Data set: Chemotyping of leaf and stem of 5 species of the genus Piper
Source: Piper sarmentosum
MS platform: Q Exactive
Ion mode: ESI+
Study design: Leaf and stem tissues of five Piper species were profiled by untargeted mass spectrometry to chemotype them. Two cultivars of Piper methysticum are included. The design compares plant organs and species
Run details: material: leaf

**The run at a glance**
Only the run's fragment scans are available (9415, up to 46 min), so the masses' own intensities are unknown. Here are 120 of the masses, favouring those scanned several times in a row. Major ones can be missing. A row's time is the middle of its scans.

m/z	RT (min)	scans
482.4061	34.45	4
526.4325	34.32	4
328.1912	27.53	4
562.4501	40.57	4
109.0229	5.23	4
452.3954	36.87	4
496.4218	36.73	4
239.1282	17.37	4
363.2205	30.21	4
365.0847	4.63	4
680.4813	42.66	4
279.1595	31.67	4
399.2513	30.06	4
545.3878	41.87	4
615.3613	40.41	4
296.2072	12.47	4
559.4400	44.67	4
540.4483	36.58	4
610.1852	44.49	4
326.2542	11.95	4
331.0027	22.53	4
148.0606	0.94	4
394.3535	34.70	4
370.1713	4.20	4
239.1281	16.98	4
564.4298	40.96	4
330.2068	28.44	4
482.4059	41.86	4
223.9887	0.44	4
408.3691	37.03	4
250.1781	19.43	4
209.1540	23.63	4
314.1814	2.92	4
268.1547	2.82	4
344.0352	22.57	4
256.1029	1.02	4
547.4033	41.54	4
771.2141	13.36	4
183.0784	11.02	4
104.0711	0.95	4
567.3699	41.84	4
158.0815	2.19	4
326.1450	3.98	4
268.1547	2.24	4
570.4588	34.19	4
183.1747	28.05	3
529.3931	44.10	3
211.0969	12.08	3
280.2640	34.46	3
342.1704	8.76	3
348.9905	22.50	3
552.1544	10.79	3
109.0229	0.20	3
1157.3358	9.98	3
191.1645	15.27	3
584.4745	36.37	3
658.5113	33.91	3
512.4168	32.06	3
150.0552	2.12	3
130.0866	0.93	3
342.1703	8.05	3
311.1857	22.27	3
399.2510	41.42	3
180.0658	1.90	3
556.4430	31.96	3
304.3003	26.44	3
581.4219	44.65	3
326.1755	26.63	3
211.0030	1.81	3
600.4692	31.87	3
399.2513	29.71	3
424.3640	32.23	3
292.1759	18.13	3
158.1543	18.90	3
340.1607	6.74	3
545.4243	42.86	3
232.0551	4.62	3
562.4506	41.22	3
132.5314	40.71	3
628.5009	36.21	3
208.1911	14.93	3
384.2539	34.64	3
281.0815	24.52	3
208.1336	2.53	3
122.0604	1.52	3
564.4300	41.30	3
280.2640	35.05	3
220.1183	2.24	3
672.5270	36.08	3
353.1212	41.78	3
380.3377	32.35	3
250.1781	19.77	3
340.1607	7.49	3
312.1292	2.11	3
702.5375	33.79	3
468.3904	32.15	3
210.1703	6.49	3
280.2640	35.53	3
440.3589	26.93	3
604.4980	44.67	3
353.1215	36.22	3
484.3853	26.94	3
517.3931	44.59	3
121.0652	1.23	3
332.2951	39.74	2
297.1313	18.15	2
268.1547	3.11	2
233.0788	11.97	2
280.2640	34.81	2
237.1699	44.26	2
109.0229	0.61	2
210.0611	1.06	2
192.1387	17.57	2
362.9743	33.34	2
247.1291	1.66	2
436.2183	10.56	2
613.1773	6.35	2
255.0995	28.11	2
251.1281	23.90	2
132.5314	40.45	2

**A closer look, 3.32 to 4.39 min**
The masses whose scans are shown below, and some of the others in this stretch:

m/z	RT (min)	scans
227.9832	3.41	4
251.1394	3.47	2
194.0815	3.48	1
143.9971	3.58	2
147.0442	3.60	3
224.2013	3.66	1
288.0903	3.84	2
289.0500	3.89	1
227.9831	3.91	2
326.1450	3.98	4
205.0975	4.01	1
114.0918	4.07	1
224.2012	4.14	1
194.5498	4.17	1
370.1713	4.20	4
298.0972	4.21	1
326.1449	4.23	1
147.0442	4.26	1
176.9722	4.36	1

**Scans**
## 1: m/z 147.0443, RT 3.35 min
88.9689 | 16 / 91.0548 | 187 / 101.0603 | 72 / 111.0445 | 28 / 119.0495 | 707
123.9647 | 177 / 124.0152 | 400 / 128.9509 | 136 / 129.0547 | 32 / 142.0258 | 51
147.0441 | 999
Ion formula C9H7O2+; adduct and structure open. May be an in-source fragment.
Fragment ions:
147.0441 = C9H7O2+ precursor
119.0495 = C8H7O+ loss of CO
91.0548 = C7H7+ loss of C2O2

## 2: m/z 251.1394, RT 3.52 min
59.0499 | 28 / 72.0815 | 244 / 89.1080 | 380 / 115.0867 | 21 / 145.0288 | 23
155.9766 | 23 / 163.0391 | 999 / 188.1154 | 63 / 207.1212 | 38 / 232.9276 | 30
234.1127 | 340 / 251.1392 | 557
[M+H]+ of C13H18N2O3: Caffeoyl putrescin, NCCCCNC(=O)C=Cc1ccc(O)c(O)c1. Class: Cinnamic acids and derivatives.
Fragment ions:
251.1392 = C13H19N2O3+ precursor
234.1127 = C13H16NO3+ loss of NH3
163.0391 = C9H7O3+ caffeoyl acylium
89.1080 = C4H13N2+ (*NCCCCN)
72.0815 = C4H10N+ (*CCCCN)
Candidates for C13H18N2O3 [M+H]+, with the chance of each:
Caffeoyl putrescin, NCCCCNC(=O)C=Cc1ccc(O)c(O)c1 (0.99)
other (0.01)

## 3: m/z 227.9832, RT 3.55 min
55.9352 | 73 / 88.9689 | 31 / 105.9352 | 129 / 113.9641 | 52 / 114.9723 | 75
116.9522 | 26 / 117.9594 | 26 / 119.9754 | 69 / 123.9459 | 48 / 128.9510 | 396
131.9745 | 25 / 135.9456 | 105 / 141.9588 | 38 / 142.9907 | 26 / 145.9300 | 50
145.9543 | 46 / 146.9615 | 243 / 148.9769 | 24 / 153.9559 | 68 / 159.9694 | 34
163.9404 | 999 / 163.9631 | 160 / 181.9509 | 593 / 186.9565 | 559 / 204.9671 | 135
Reads as inorganic or metal-containing ion.

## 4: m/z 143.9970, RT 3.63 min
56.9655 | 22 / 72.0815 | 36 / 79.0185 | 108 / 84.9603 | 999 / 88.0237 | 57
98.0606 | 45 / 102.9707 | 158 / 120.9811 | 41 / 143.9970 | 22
Probably not a sample metabolite as such: calcium adduct ion, CaC3H6NO3+.

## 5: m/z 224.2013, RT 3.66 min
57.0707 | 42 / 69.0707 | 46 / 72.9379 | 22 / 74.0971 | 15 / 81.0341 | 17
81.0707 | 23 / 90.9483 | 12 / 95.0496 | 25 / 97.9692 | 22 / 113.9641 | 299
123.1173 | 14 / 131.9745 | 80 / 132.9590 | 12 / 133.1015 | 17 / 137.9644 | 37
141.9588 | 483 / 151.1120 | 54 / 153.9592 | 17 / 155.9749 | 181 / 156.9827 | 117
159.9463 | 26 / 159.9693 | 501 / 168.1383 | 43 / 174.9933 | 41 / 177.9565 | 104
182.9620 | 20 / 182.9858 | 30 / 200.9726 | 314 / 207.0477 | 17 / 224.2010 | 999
Ion formula C14H26NO+; adduct and structure open. Much of the strong signal is not assigned to this ion.

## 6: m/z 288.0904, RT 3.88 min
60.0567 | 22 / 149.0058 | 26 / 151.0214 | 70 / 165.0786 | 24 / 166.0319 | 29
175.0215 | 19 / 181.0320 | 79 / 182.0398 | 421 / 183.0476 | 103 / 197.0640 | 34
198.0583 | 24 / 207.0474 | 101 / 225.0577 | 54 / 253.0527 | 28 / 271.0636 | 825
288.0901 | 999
Ion formula C12H18NO5S+; adduct and structure open. Class: Phenols.
Fragment ions:
288.0901 = C12H18NO5S+ precursor
271.0636 = C12H15O5S+ loss of NH3
225.0577 = C11H13O3S+ loss of CH5NO2
207.0474 = C11H11O2S+
197.0640 = C10H13O2S+ loss of C2H5NO3
183.0476 = C9H11O2S+
182.0398 = C9H10O2S+•
181.0320 = C9H9O2S+
151.0214 = C8H7OS+

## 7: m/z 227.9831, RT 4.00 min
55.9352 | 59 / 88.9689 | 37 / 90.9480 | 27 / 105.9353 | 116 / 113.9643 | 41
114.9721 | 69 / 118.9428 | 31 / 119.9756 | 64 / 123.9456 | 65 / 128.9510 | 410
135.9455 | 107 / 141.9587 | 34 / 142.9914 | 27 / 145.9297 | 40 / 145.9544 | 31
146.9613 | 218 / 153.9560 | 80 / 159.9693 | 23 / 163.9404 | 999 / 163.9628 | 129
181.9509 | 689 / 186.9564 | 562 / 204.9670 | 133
Reads as inorganic or metal-containing ion.

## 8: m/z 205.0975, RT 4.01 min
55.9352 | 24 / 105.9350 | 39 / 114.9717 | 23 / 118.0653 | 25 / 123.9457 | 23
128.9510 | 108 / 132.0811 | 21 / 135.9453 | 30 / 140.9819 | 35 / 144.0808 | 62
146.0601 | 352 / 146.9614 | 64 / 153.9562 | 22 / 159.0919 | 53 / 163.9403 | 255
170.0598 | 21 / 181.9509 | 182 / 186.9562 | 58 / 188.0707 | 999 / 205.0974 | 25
[M+H]+ of C11H12N2O2; a weak lead is Tryptophan, NC(Cc1c[nH]c2ccccc12)C(=O)O or something close to it. A better scan would help confirm this.
Fragment ions:
205.0974 = C11H13N2O2+ precursor
188.0707 = C11H10NO2+ loss of NH3
159.0919 = C10H11N2+ loss of CH2O2
146.0601 = C9H8NO+ loss of C2H5NO
144.0808 = C10H10N+ loss of CH3NO2
Candidates for C11H12N2O2 [M+H]+, with the chance of each:
Tryptophan, NC(Cc1c[nH]c2ccccc12)C(=O)O (0.47)
other (0.53)

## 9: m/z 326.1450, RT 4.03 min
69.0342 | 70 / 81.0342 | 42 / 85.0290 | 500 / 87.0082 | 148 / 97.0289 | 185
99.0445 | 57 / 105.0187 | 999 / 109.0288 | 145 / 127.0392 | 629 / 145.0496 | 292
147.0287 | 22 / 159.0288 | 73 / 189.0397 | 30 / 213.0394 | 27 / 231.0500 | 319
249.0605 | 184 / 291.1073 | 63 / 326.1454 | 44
C12H24NO9+; most likely C12H20O9 as [M+NH4]+. No structure assigned. Class: Organooxygen compounds.
Fragment ions:
326.1454 = C12H24NO9+ precursor
291.1073 = C12H19O8+ loss of H2O + NH3
249.0605 = C9H13O8+
231.0500 = C9H11O7+
159.0288 = C6H7O5+
145.0496 = C6H9O4+
127.0392 = C6H7O3+
109.0288 = C6H5O2+
105.0187 = C3H5O4+
99.0445 = C5H7O2+
97.0289 = C5H5O2+
87.0082 = C3H3O3+
85.0290 = C4H5O2+
81.0342 = C5H5O+
69.0342 = C4H5O+
Candidates for C12H20O9 [M+NH4]+, with the chance of each:
CC(C)OC1OC(COC(=O)CC(=O)O)C(O)C(O)C1O (in silico) (0.15)
CCCOC1OC(COC(=O)CC(=O)O)C(O)C(O)C1O (in silico) (0.07)
other (0.78)

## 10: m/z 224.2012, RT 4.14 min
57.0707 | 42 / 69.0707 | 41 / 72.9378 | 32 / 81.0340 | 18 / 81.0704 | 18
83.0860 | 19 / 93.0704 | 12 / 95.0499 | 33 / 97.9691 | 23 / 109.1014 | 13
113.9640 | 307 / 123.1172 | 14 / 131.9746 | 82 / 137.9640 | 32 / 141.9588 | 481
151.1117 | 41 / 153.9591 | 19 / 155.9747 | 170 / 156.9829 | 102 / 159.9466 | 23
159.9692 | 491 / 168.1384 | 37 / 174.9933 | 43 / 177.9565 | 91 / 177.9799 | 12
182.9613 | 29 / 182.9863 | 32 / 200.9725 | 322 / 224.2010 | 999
Ion formula C14H26NO+; adduct and structure open. Much of the strong signal is not assigned to this ion.

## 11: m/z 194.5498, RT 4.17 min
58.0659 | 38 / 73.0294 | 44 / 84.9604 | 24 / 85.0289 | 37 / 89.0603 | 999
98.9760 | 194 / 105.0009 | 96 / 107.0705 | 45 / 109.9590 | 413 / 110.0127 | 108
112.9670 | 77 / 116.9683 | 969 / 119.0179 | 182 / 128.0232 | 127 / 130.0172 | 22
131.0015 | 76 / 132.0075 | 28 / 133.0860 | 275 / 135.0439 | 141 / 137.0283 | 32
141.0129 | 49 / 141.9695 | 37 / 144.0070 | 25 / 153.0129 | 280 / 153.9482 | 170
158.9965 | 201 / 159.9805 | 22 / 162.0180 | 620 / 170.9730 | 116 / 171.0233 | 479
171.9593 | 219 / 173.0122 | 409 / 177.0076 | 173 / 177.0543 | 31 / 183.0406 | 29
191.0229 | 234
Unknown.

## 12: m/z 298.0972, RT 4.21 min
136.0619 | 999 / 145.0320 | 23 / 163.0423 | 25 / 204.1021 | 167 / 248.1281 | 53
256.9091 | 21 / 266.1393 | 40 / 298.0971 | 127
C11H15N5O3S, seen as [M+H]+. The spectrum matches 5'-methylthioadenosine, CSCC1OC(n2cnc3c(N)ncnc32)C(O)C1O (MSI level 2). Class: 5-deoxyribonucleosides.
Fragment ions:
298.0971 = C11H16N5O3S+ precursor
163.0423 = C6H11O3S+ (*C1OC(CSC)C(O)C1O)
145.0320 = C6H9O2S+
136.0619 = C5H6N5+ protonated adenine

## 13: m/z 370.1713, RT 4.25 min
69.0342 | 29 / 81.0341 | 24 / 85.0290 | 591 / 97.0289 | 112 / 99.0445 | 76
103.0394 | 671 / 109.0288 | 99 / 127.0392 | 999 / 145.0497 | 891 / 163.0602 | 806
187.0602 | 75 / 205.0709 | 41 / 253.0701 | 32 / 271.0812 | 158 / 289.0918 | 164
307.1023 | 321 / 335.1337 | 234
C14H28NO10+; most likely C14H24O10 as [M+NH4]+. No structure assigned. Class: Saccharolipids.
Fragment ions:
335.1337 = C14H23O9+ loss of H2O + NH3
307.1023 = C12H19O9+
289.0918 = C12H17O8+
271.0812 = C12H15O7+
205.0709 = C8H13O6+
187.0602 = C8H11O5+
163.0602 = C6H11O5+
145.0497 = C6H9O4+
127.0392 = C6H7O3+
109.0288 = C6H5O2+
103.0394 = C4H7O3+
99.0445 = C5H7O2+
97.0289 = C5H5O2+
85.0290 = C4H5O2+
Candidates for C14H24O10 [M+NH4]+, with the chance of each:
CCOC1OC(COC(=O)CC(C)(O)CC(=O)O)C(O)C(O)C1O (0.23)
CCOC1OC(CO)C(OC(=O)CC(C)(O)CC(=O)O)C(O)C1O (0.07)
other (0.70)

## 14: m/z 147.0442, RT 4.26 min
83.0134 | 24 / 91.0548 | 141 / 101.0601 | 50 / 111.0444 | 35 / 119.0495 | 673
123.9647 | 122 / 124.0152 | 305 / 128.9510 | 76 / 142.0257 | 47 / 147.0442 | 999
Ion formula C9H7O2+; adduct and structure open. May be an in-source fragment.
Fragment ions:
147.0442 = C9H7O2+ precursor
119.0495 = C8H7O+ loss of CO
91.0548 = C7H7+ loss of C2O2

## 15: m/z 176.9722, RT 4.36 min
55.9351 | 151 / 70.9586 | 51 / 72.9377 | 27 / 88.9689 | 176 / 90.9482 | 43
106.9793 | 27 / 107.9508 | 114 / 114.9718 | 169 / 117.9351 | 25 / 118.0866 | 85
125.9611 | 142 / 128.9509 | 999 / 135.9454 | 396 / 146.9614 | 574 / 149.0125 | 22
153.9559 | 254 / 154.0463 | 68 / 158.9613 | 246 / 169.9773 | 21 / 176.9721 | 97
Reads as inorganic or metal-containing ion.

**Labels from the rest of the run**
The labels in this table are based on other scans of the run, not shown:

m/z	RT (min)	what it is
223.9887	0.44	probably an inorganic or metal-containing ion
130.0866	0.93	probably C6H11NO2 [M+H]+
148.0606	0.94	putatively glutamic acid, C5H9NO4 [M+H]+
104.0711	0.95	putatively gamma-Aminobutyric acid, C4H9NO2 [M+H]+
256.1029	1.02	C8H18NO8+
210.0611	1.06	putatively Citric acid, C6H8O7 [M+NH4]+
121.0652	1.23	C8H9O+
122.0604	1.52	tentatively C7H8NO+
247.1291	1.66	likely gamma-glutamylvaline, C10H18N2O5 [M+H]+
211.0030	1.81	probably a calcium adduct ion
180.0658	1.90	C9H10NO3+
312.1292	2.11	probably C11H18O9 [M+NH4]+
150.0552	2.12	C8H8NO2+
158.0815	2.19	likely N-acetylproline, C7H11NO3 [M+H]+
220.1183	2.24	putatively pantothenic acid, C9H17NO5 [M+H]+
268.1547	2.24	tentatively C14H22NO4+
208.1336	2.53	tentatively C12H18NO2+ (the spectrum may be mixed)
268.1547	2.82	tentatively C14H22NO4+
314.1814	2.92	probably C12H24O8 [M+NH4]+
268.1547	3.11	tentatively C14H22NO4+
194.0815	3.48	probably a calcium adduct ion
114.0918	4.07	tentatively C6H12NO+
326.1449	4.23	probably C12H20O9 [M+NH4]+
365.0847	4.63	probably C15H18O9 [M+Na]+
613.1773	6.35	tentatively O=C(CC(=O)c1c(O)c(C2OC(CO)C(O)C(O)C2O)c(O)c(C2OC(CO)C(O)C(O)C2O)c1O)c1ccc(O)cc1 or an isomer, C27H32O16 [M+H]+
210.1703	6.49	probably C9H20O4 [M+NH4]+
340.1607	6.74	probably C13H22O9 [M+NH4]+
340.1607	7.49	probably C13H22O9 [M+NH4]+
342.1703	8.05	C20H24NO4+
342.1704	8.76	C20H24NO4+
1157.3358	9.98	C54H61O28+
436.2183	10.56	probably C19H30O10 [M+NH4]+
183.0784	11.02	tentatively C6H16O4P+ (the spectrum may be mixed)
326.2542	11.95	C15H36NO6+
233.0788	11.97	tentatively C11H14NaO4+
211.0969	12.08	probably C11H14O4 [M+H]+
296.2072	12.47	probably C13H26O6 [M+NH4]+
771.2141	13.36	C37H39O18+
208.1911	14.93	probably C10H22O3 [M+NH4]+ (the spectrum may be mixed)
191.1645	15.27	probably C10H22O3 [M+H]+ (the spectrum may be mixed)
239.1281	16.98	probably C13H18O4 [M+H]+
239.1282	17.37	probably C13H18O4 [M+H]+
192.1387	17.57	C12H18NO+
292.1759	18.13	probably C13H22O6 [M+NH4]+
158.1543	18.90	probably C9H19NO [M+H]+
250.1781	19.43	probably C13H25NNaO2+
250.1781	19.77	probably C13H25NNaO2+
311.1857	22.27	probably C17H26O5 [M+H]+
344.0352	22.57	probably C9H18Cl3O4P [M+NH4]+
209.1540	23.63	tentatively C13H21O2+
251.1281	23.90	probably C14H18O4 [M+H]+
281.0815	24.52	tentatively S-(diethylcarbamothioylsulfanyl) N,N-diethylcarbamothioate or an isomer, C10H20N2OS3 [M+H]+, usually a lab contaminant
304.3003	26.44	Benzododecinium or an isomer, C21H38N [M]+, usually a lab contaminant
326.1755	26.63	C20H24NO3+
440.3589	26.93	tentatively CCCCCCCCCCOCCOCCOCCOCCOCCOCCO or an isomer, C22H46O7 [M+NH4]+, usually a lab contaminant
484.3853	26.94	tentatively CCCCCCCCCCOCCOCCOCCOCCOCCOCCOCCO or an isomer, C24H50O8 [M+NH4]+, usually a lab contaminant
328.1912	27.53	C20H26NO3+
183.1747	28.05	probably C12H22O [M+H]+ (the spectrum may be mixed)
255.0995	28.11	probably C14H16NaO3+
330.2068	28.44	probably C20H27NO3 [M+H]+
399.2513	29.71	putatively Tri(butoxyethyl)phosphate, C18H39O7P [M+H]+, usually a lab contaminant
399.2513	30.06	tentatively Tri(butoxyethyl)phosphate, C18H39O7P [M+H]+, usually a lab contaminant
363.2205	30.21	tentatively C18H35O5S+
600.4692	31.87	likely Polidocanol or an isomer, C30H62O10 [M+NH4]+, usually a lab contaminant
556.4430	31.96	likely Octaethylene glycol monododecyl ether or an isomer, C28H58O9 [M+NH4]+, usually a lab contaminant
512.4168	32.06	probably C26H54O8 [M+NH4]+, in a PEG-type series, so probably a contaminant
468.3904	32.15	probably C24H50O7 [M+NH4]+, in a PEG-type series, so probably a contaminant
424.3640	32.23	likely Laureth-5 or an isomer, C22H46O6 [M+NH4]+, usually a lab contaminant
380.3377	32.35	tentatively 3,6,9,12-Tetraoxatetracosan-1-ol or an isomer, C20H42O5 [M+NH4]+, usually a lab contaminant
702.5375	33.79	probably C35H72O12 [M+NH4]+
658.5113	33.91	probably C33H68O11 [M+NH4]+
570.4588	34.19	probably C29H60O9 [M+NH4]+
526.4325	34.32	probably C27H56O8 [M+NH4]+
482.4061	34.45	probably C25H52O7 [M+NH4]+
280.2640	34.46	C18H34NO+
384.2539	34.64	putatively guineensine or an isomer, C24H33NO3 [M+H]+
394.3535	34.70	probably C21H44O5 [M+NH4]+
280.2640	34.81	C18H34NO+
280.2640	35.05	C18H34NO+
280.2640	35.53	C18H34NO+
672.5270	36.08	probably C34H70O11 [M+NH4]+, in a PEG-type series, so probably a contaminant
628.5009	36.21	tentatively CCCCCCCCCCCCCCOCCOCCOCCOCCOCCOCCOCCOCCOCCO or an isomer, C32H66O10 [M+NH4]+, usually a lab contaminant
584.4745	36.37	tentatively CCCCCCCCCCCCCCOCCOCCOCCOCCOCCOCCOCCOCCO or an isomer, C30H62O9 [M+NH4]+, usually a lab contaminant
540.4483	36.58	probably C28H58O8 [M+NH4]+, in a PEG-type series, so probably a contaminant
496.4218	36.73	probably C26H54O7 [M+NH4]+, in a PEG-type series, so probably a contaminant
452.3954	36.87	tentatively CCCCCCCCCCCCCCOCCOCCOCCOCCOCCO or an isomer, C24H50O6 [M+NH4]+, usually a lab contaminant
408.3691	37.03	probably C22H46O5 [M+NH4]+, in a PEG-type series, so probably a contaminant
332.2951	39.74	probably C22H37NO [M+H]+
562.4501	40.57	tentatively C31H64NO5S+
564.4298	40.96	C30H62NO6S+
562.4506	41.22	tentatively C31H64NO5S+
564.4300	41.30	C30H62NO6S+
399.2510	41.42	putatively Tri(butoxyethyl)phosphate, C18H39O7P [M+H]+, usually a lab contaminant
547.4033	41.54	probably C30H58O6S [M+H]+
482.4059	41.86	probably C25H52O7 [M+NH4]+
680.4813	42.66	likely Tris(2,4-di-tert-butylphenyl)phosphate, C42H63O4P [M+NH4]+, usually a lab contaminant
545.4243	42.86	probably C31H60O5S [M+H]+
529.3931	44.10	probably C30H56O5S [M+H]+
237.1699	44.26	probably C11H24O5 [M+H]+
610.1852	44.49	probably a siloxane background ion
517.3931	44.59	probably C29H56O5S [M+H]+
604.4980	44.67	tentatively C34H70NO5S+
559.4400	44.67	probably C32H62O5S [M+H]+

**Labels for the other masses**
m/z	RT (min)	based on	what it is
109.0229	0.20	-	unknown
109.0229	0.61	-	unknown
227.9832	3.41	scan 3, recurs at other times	probably an inorganic or metal-containing ion (perhaps background, or a peak's tail)
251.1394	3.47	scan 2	Caffeoyl putrescin, C13H18N2O3 [M+H]+
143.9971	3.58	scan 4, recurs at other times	probably a calcium adduct ion (perhaps background, or a peak's tail)
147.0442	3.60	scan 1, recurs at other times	C9H7O2+ (perhaps background, or a peak's tail)
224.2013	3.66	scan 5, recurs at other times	probably C14H26NO+ (the spectrum may be mixed) (perhaps background, or a peak's tail)
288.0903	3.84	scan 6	C12H18NO5S+
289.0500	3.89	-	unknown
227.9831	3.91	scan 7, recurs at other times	probably an inorganic or metal-containing ion (perhaps background, or a peak's tail)
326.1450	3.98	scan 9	probably C12H20O9 [M+NH4]+
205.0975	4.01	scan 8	tentatively Tryptophan or an isomer, C11H12N2O2 [M+H]+
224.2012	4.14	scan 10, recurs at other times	probably C14H26NO+ (the spectrum may be mixed) (perhaps background, or a peak's tail)
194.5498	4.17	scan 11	unknown
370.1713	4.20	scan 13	probably C14H24O10 [M+NH4]+
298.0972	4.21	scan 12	putatively 5'-methylthioadenosine, C11H15N5O3S [M+H]+
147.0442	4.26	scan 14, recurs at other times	C9H7O2+ (perhaps background, or a peak's tail)
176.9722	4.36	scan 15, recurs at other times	probably an inorganic or metal-containing ion (perhaps background, or a peak's tail)
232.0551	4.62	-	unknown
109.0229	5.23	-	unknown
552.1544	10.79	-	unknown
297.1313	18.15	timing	probably [M+Na]+ of the molecule that gives 292.1759 (C13H22O6)
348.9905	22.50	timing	probably [M+Na]+ of the molecule that gives 344.0352 (C9H18Cl3O4P)
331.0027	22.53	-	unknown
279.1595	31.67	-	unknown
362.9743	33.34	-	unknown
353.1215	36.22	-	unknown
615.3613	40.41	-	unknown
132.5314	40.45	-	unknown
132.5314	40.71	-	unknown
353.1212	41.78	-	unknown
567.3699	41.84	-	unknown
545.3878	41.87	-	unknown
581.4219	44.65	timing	probably [M+Na]+ of the molecule that gives 559.4400 (C32H62O5S)

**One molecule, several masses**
- At 18.13 min, 2 masses probably come from one molecule, C13H22O6: 292.1759 [M+NH4]+ and 297.1313 [M+Na]+.
- At 22.57 min, 2 masses probably come from one molecule, C9H18Cl3O4P: 344.0352 [M+NH4]+ and 348.9905 [M+Na]+.
- At 44.67 min, 2 masses probably come from one molecule, C32H62O5S: 559.4400 [M+H]+ and 581.4219 [M+Na]+.